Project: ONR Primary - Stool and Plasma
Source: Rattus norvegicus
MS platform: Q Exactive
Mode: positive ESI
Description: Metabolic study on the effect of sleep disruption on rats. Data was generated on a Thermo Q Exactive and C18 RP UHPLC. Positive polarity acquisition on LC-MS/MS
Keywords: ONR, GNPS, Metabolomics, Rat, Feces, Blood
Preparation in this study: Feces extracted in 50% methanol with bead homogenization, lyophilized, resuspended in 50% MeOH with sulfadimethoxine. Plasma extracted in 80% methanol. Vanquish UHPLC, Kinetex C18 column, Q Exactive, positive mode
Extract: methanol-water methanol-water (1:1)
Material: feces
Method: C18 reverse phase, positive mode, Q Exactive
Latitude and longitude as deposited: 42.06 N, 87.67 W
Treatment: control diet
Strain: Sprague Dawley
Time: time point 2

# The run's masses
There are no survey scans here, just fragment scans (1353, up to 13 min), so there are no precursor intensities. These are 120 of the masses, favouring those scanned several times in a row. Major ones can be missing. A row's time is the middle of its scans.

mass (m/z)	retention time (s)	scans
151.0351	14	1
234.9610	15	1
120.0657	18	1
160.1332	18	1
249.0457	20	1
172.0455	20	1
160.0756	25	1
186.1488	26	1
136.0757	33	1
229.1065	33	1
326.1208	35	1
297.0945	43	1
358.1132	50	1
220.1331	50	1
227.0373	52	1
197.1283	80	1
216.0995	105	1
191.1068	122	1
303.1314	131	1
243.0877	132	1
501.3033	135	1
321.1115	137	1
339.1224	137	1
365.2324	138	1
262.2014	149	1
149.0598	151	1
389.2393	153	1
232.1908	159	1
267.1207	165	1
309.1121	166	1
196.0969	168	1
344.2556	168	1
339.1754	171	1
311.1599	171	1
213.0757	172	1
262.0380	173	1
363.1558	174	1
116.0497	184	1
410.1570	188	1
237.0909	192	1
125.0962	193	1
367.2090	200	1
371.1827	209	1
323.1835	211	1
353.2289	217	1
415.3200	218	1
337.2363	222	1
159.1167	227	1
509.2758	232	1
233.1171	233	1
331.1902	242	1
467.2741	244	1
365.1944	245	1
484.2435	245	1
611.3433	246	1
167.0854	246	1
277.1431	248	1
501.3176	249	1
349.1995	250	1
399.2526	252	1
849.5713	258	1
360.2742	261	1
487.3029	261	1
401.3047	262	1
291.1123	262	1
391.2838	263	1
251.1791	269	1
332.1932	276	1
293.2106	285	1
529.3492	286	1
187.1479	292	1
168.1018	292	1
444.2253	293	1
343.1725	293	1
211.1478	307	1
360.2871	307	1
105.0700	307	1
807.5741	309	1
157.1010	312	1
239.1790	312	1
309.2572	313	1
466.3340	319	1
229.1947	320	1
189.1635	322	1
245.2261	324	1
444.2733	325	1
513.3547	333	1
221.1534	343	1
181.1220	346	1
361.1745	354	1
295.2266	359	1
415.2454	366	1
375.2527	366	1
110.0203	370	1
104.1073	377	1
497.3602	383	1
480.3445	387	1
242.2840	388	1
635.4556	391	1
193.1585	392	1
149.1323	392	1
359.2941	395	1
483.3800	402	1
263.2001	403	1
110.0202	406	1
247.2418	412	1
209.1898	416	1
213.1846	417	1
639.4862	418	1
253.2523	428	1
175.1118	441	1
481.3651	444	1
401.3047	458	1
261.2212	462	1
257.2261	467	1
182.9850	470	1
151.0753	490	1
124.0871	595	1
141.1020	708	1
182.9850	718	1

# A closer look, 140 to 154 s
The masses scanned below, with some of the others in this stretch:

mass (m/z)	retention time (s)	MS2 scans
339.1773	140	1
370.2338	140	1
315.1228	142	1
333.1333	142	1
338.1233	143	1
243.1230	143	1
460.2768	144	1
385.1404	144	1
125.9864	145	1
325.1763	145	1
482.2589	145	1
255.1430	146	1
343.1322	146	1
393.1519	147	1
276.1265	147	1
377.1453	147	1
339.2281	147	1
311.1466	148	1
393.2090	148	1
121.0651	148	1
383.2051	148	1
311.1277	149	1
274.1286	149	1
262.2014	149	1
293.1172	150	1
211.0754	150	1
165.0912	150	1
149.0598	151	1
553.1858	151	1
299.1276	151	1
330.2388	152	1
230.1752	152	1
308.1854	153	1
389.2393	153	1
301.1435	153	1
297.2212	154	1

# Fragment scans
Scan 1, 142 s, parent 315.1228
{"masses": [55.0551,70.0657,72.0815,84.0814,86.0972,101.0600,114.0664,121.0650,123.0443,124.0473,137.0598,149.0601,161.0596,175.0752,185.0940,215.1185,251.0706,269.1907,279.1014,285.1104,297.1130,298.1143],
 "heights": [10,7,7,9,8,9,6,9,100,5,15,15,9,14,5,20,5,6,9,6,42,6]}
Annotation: C18H19O5+; most likely C18H18O5 as [M+H]+. No structure assigned.
Annotated peaks: 55.0551 = C4H7+ | 101.0600 = C5H9O2+ | 121.0650 = C8H9O+ | 123.0443 = C7H7O2+ | 137.0598 = C8H9O2+ | 149.0601 = C9H9O2+ | 161.0596 = C10H9O2+ | 175.0752 = C11H11O2+ | 251.0706 = C16H11O3+ | 279.1014 = C18H15O3+ loss of 2 H2O | 297.1130 = C18H17O4+ loss of H2O

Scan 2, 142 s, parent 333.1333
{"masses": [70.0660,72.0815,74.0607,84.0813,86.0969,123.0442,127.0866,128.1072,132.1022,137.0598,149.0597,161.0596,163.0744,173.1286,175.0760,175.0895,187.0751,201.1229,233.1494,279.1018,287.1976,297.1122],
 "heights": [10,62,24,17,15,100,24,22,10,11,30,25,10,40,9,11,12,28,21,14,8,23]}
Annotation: Neutral losses: 2 H2O to 297.1122, 3 H2O to 279.1018, C6H10O4 to 187.0751. Low-mass fragments fit 173.1286 C8H17N2O2+, 132.1022 C6H14NO2+, 128.1072 C7H14NO+, 127.0866 C6H11N2O+, 123.0442 C7H7O2+, 86.0969 C5H12N+, 84.0813 C5H10N+. No formula scored well. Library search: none.

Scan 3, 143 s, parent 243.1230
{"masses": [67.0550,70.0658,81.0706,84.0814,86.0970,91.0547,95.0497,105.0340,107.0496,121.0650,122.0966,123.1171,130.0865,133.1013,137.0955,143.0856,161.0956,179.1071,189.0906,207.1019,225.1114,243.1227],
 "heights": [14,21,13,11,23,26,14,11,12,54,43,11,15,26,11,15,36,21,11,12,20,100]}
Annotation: Neutral losses: 2 H2O to 207.1019, 3 H2O to 189.0906, CH2O2 + H2O to 179.1071, C6H10O5 to 81.0706. Low-mass fragments fit 133.1013 C10H13+, 123.1171 C9H15+, 122.0966 C8H12N+, 121.0650 C8H9O+, 107.0496 C7H7O+, 95.0497 C6H7O+, 91.0547 C7H7+. No formula scored well. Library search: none.

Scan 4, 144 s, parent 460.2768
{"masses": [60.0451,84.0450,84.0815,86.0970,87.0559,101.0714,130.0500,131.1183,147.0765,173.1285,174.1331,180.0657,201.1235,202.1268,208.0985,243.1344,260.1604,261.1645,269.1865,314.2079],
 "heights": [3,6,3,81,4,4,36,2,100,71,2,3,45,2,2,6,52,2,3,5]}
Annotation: C20H38N5O7+; most likely C20H37N5O7 as [M+H]+. No structure assigned.
Annotated peaks: 84.0450 = C4H6NO+ | 86.0970 = C5H12N+ | 87.0559 = C3H7N2O+ | 130.0500 = C5H8NO3+ | 147.0765 = C5H11N2O3+ | 173.1285 = C8H17N2O2+ | 201.1235 = C9H17N2O3+ | 243.1344 = C11H19N2O4+ | 260.1604 = C11H22N3O4+ | 314.2079 = C15H28N3O4+

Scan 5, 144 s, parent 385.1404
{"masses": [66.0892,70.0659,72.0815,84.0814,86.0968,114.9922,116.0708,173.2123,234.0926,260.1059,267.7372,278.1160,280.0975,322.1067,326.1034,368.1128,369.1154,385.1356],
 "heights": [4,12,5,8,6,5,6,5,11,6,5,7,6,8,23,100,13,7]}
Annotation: Best ion formula, uncertain: C20H21N2O6+.
Annotated peaks: 70.0659 = C4H8N+ | 72.0815 = C4H10N+ | 84.0814 = C5H10N+ | 86.0968 = C5H12N+ | 116.0708 = C5H10NO2+ | 234.0926 = C16H12NO+ | 280.0975 = C17H14NO3+ | 326.1034 = C18H16NO5+ loss of C2H5NO | 368.1128 = C20H18NO6+ loss of NH3 | 385.1356 = precursor

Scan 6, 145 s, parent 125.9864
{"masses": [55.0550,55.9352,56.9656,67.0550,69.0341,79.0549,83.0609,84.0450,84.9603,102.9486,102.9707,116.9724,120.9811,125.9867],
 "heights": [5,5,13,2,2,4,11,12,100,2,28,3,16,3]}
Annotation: Probably not a sample metabolite as such: calcium adduct ion, CaC3H4NO2+.

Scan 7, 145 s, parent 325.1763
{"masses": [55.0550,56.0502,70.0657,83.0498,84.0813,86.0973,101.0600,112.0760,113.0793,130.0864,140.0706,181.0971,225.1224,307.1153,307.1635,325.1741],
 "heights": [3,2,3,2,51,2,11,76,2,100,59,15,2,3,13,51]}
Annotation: Tentative formulas, best first: C16H25N2O5+ 0.60. The first would be C16H24N2O5 as [M+H]+. If C16H25N2O5+: fragments: 181.0971 C9H13N2O2+, 140.0706 C7H10NO2+, 130.0864 C6H12NO2+, 112.0760 C6H10NO+, 101.0600 C5H9O2+, 84.0813 C5H10N+. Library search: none.

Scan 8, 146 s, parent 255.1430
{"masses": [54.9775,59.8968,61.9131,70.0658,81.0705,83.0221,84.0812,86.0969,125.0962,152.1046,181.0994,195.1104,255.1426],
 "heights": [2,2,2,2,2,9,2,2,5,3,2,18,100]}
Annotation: Low-mass fragments fit 125.0962 C8H13O+, 86.0969 C5H12N+, 84.0812 C5H10N+, 81.0705 C6H9+. No formula scored well. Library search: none.

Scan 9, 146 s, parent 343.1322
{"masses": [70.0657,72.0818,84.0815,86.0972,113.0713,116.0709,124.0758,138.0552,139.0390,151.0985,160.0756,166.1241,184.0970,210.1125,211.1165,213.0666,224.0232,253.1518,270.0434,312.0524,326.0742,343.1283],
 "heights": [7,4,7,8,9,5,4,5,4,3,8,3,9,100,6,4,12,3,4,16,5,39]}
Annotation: Low-mass fragments fit 160.0756 C10H10NO+, 138.0552 C7H8NO2+, 113.0713 C5H9N2O+. No formula scored well. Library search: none.

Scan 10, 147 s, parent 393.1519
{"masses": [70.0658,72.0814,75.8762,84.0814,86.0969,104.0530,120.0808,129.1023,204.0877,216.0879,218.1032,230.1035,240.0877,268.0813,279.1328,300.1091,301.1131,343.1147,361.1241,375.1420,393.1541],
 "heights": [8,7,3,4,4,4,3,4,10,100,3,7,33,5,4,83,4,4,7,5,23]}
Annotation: Tentatively COC(=O)NC(C(=O)OC)C(O)Cc1c(C)nc2n(C)c3nc[nH]c3c(=O)n12 (C16H20N6O6, [M+H]+).
Structure candidates for C16H20N6O6 [M+H]+, most likely first: COC(=O)NC(C(=O)OC)C(O)Cc1c(C)nc2n(C)c3nc[nH]c3c(=O)n12: 0.65 | COC(=O)NC(CC(O)c1c(C)nc2n(C)c3nc[nH]c3c(=O)n12)C(=O)OC (in silico): 0.03 | other: 0.32
Annotated peaks: 70.0658 = C4H8N+ | 72.0814 = C4H10N+ | 84.0814 = C5H10N+ | 86.0969 = C5H12N+ | 129.1023 = C6H13N2O+ | 268.0813 = C12H14NO6+ | 300.1091 = C14H14N5O3+ loss of C2H7NO3 | 375.1420 = C16H19N6O5+ loss of H2O | 393.1541 = precursor

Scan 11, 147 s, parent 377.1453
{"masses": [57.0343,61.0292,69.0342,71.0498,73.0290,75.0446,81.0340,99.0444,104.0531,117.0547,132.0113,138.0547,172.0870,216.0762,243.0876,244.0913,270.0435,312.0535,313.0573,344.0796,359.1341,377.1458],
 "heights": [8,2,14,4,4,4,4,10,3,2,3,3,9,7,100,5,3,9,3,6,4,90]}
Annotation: Putatively Riboflavin (C17H20N4O6, [M+H]+): Cc1cc2nc3c(O)nc(=O)nc-3n(CC(O)C(O)C(O)CO)c2cc1C Regioisomers cannot be ruled out by MS2.
Annotated peaks: 57.0343 = C3H5O+ | 61.0292 = C2H5O2+ | 69.0342 = C4H5O+ | 71.0498 = C4H7O+ | 73.0290 = C3H5O2+ | 75.0446 = C3H7O2+ | 81.0340 = C5H5O+ | 99.0444 = C5H7O2+ | 117.0547 = C5H9O3+ | 172.0870 = C10H10N3+ | 216.0762 = C11H10N3O2+ | 243.0876 = C12H11N4O2+ | 377.1458 = precursor

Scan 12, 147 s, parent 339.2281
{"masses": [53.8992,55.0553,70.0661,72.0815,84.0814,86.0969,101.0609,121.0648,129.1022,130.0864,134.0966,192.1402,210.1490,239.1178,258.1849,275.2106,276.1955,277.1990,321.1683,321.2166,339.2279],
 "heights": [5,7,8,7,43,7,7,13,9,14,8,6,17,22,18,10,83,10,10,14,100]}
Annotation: Best ion formula, uncertain: C18H31N2O4+.
Structure candidates for C18H30N2O4 [M+H]+, most likely first: NC(CCCCn1cccc1CCCCCCCC(=O)O)C(=O)O (in silico): 0.16 | other: 0.84
Annotated peaks: 70.0661 = C4H8N+ | 72.0815 = C4H10N+ | 84.0814 = C5H10N+ | 86.0969 = C5H12N+ | 121.0648 = C8H9O+ | 129.1022 = C6H13N2O+ | 130.0864 = C6H12NO2+ | 134.0966 = C9H12N+ | 210.1490 = C12H20NO2+ | 258.1849 = C17H24NO+ | 276.1955 = C17H26NO2+ loss of CH5NO2 | 339.2279 = precursor

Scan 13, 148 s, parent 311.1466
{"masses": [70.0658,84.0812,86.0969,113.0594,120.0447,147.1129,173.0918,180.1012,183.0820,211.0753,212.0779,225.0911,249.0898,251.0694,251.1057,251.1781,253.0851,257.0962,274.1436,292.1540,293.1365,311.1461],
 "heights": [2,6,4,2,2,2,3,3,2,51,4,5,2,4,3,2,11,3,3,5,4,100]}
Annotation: Low-mass fragments fit 86.0969 C5H12N+, 84.0812 C5H10N+. No formula scored well. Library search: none.

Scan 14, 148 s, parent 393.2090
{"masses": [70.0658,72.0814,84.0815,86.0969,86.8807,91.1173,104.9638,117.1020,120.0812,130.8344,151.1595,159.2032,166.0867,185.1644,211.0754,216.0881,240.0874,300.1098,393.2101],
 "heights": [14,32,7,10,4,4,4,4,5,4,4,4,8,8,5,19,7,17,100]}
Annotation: Low-mass fragments fit 166.0867 C9H12NO2+, 120.0812 C8H10N+, 117.1020 C5H13N2O+, 86.0969 C5H12N+, 72.0814 C4H10N+. No formula scored well. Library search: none.

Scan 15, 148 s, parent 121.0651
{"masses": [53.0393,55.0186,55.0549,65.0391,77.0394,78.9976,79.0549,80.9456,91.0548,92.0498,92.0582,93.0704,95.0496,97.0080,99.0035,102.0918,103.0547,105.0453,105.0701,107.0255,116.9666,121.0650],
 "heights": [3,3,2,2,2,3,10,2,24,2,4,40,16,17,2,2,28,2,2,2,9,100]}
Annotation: The ion is C8H9O+.
Annotated peaks: 53.0393 = C4H5+ loss of C4H4O | 55.0186 = C3H3O+ loss of C5H6 | 55.0549 = C4H7+ loss of C4H2O | 65.0391 = C5H5+ loss of C3H4O | 77.0394 = C6H5+ loss of C2H4O | 79.0549 = C6H7+ loss of C2H2O | 91.0548 = C7H7+ loss of CH2O | 93.0704 = C7H9+ loss of CO | 95.0496 = C6H7O+ loss of C2H2 | 103.0547 = C8H7+ loss of H2O | 121.0650 = precursor

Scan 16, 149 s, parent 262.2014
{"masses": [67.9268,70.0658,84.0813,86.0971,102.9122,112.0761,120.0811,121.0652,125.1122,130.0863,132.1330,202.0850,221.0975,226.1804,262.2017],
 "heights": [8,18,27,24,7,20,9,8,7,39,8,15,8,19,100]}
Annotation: Best ion formula, uncertain: C13H28NO4+.
Annotated peaks: 70.0658 = C4H8N+ | 84.0813 = C5H10N+ | 86.0971 = C5H12N+ | 112.0761 = C6H10NO+ | 120.0811 = C8H10N+ | 121.0652 = C8H9O+ | 130.0863 = C6H12NO2+ | 226.1804 = C13H24NO2+ loss of 2 H2O | 262.2017 = precursor

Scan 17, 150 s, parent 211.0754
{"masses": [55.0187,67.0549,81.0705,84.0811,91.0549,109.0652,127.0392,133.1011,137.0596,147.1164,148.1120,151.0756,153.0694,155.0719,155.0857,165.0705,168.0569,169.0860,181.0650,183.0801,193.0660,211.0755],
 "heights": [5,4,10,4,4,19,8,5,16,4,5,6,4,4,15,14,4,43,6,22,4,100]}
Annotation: Best ion formula, uncertain: C14H11O2+.

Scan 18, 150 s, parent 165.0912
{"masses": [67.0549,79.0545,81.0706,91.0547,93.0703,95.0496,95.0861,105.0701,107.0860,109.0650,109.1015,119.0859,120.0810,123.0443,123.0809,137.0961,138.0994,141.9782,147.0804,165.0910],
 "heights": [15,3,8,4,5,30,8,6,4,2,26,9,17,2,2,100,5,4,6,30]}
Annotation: Neutral losses: CO to 137.0961. Tentative formulas, best first: C10H13O2+ 0.85. If C10H13O2+: assigned product ions: 147.0804 C10H11O+, 137.0961 C9H13O+, 119.0859 C9H11+, 109.1015 C8H13+, 107.0860 C8H11+, 105.0701 C8H9+, 95.0861 C7H11+, 95.0496 C6H7O+, 93.0703 C7H9+, 91.0547 C7H7+, 81.0706 C6H9+, 67.0549 C5H7+. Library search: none.

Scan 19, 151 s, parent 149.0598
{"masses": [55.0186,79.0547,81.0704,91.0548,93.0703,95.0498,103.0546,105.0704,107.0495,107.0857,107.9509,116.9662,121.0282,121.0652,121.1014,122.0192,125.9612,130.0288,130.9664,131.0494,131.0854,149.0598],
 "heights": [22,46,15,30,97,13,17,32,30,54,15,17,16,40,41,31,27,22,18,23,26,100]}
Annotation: The ion is C9H9O2+.
Annotated peaks: 55.0186 = C3H3O+ loss of C6H6O | 79.0547 = C6H7+ loss of C3H2O2 | 91.0548 = C7H7+ loss of C2H2O2 | 93.0703 = C7H9+ loss of C2O2 | 95.0498 = C6H7O+ loss of C3H2O | 103.0546 = C8H7+ loss of CH2O2 | 105.0704 = C8H9+ loss of CO2 | 107.0495 = C7H7O+ loss of C2H2O | 121.0282 = C7H5O2+ loss of C2H4 | 121.0652 = C8H9O+ loss of CO | 131.0494 = C9H7O+ loss of H2O | 149.0598 = precursor

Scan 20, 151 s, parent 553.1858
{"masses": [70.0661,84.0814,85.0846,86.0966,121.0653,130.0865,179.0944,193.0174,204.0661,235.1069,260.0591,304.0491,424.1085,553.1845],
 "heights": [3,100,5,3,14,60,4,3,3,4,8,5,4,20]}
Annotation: Low-mass fragments fit 130.0865 C6H12NO2+, 121.0653 C8H9O+. No formula scored well. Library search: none.

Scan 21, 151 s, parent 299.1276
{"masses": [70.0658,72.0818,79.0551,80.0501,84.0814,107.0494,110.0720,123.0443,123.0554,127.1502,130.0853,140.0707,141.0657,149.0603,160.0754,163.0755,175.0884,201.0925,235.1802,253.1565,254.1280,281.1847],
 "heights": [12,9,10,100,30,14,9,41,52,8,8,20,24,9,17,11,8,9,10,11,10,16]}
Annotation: Low-mass fragments fit 141.0657 C6H9N2O2+, 140.0707 C7H10NO2+, 123.0554 C6H7N2O+, 123.0443 C7H7O2+, 107.0494 C7H7O+, 84.0814 C5H10N+. No formula scored well. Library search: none.

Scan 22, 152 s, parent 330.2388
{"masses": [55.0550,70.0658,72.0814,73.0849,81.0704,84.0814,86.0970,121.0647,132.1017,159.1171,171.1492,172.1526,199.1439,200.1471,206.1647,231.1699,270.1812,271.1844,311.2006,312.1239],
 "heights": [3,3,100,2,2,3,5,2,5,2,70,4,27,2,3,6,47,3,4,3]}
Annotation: C16H32N3O4+; most likely C16H31N3O4 as [M+H]+. No structure assigned.
Structure candidates for C16H31N3O4 [M+H]+, most likely first: Val-Val-Leu, CC(C)CC(NC(=O)C(NC(=O)C(N)C(C)C)C(C)C)C(=O)O: 0.29 | Val-Val-Ile, CCC(C)C(NC(=O)C(NC(=O)C(N)C(C)C)C(C)C)C(=O)O: 0.18 | other: 0.53
Annotated peaks: 72.0814 = C4H10N+ | 86.0970 = C5H12N+ | 132.1017 = C6H14NO2+ | 171.1492 = C9H19N2O+ | 199.1439 = C10H19N2O2+ | 231.1699 = C11H23N2O3+ loss of C5H9NO | 270.1812 = C13H24N3O3+ loss of C3H8O

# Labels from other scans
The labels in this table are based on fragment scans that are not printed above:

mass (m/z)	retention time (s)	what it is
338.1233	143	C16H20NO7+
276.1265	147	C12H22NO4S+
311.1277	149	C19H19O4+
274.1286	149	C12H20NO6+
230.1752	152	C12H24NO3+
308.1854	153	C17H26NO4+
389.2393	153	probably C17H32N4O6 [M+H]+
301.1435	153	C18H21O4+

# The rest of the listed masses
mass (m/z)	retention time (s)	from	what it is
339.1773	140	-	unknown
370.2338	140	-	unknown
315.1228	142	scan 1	probably C18H18O5 [M+H]+
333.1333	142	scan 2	unknown
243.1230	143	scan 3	unknown
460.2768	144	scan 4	probably C20H37N5O7 [M+H]+
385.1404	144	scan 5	tentatively C20H21N2O6+
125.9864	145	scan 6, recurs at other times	probably a calcium adduct ion (perhaps background, or a peak's tail)
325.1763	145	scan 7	unknown
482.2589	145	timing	probably [M+Na]+ of the molecule that gives 460.2768 (C20H37N5O7)
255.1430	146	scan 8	unknown
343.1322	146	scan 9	unknown
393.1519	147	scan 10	tentatively COC(=O)NC(C(=O)OC)C(O)Cc1c(C)nc2n(C)c3nc[nH]c3c(=O)n12, C16H20N6O6 [M+H]+
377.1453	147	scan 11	putatively Riboflavin, C17H20N4O6 [M+H]+
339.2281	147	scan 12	tentatively C18H31N2O4+
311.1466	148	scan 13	unknown
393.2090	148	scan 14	unknown
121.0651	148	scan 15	C8H9O+
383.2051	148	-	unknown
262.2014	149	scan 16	tentatively C13H28NO4+
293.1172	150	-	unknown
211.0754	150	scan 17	tentatively C14H11O2+
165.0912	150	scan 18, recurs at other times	unknown (perhaps background, or a peak's tail)
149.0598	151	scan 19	C9H9O2+
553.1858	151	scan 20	unknown
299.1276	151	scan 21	unknown
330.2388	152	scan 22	probably C16H31N3O4 [M+H]+
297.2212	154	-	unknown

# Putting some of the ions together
- At 144 s, 2 masses probably come from one molecule, C20H37N5O7: 460.2768 [M+H]+ and 482.2589 [M+Na]+.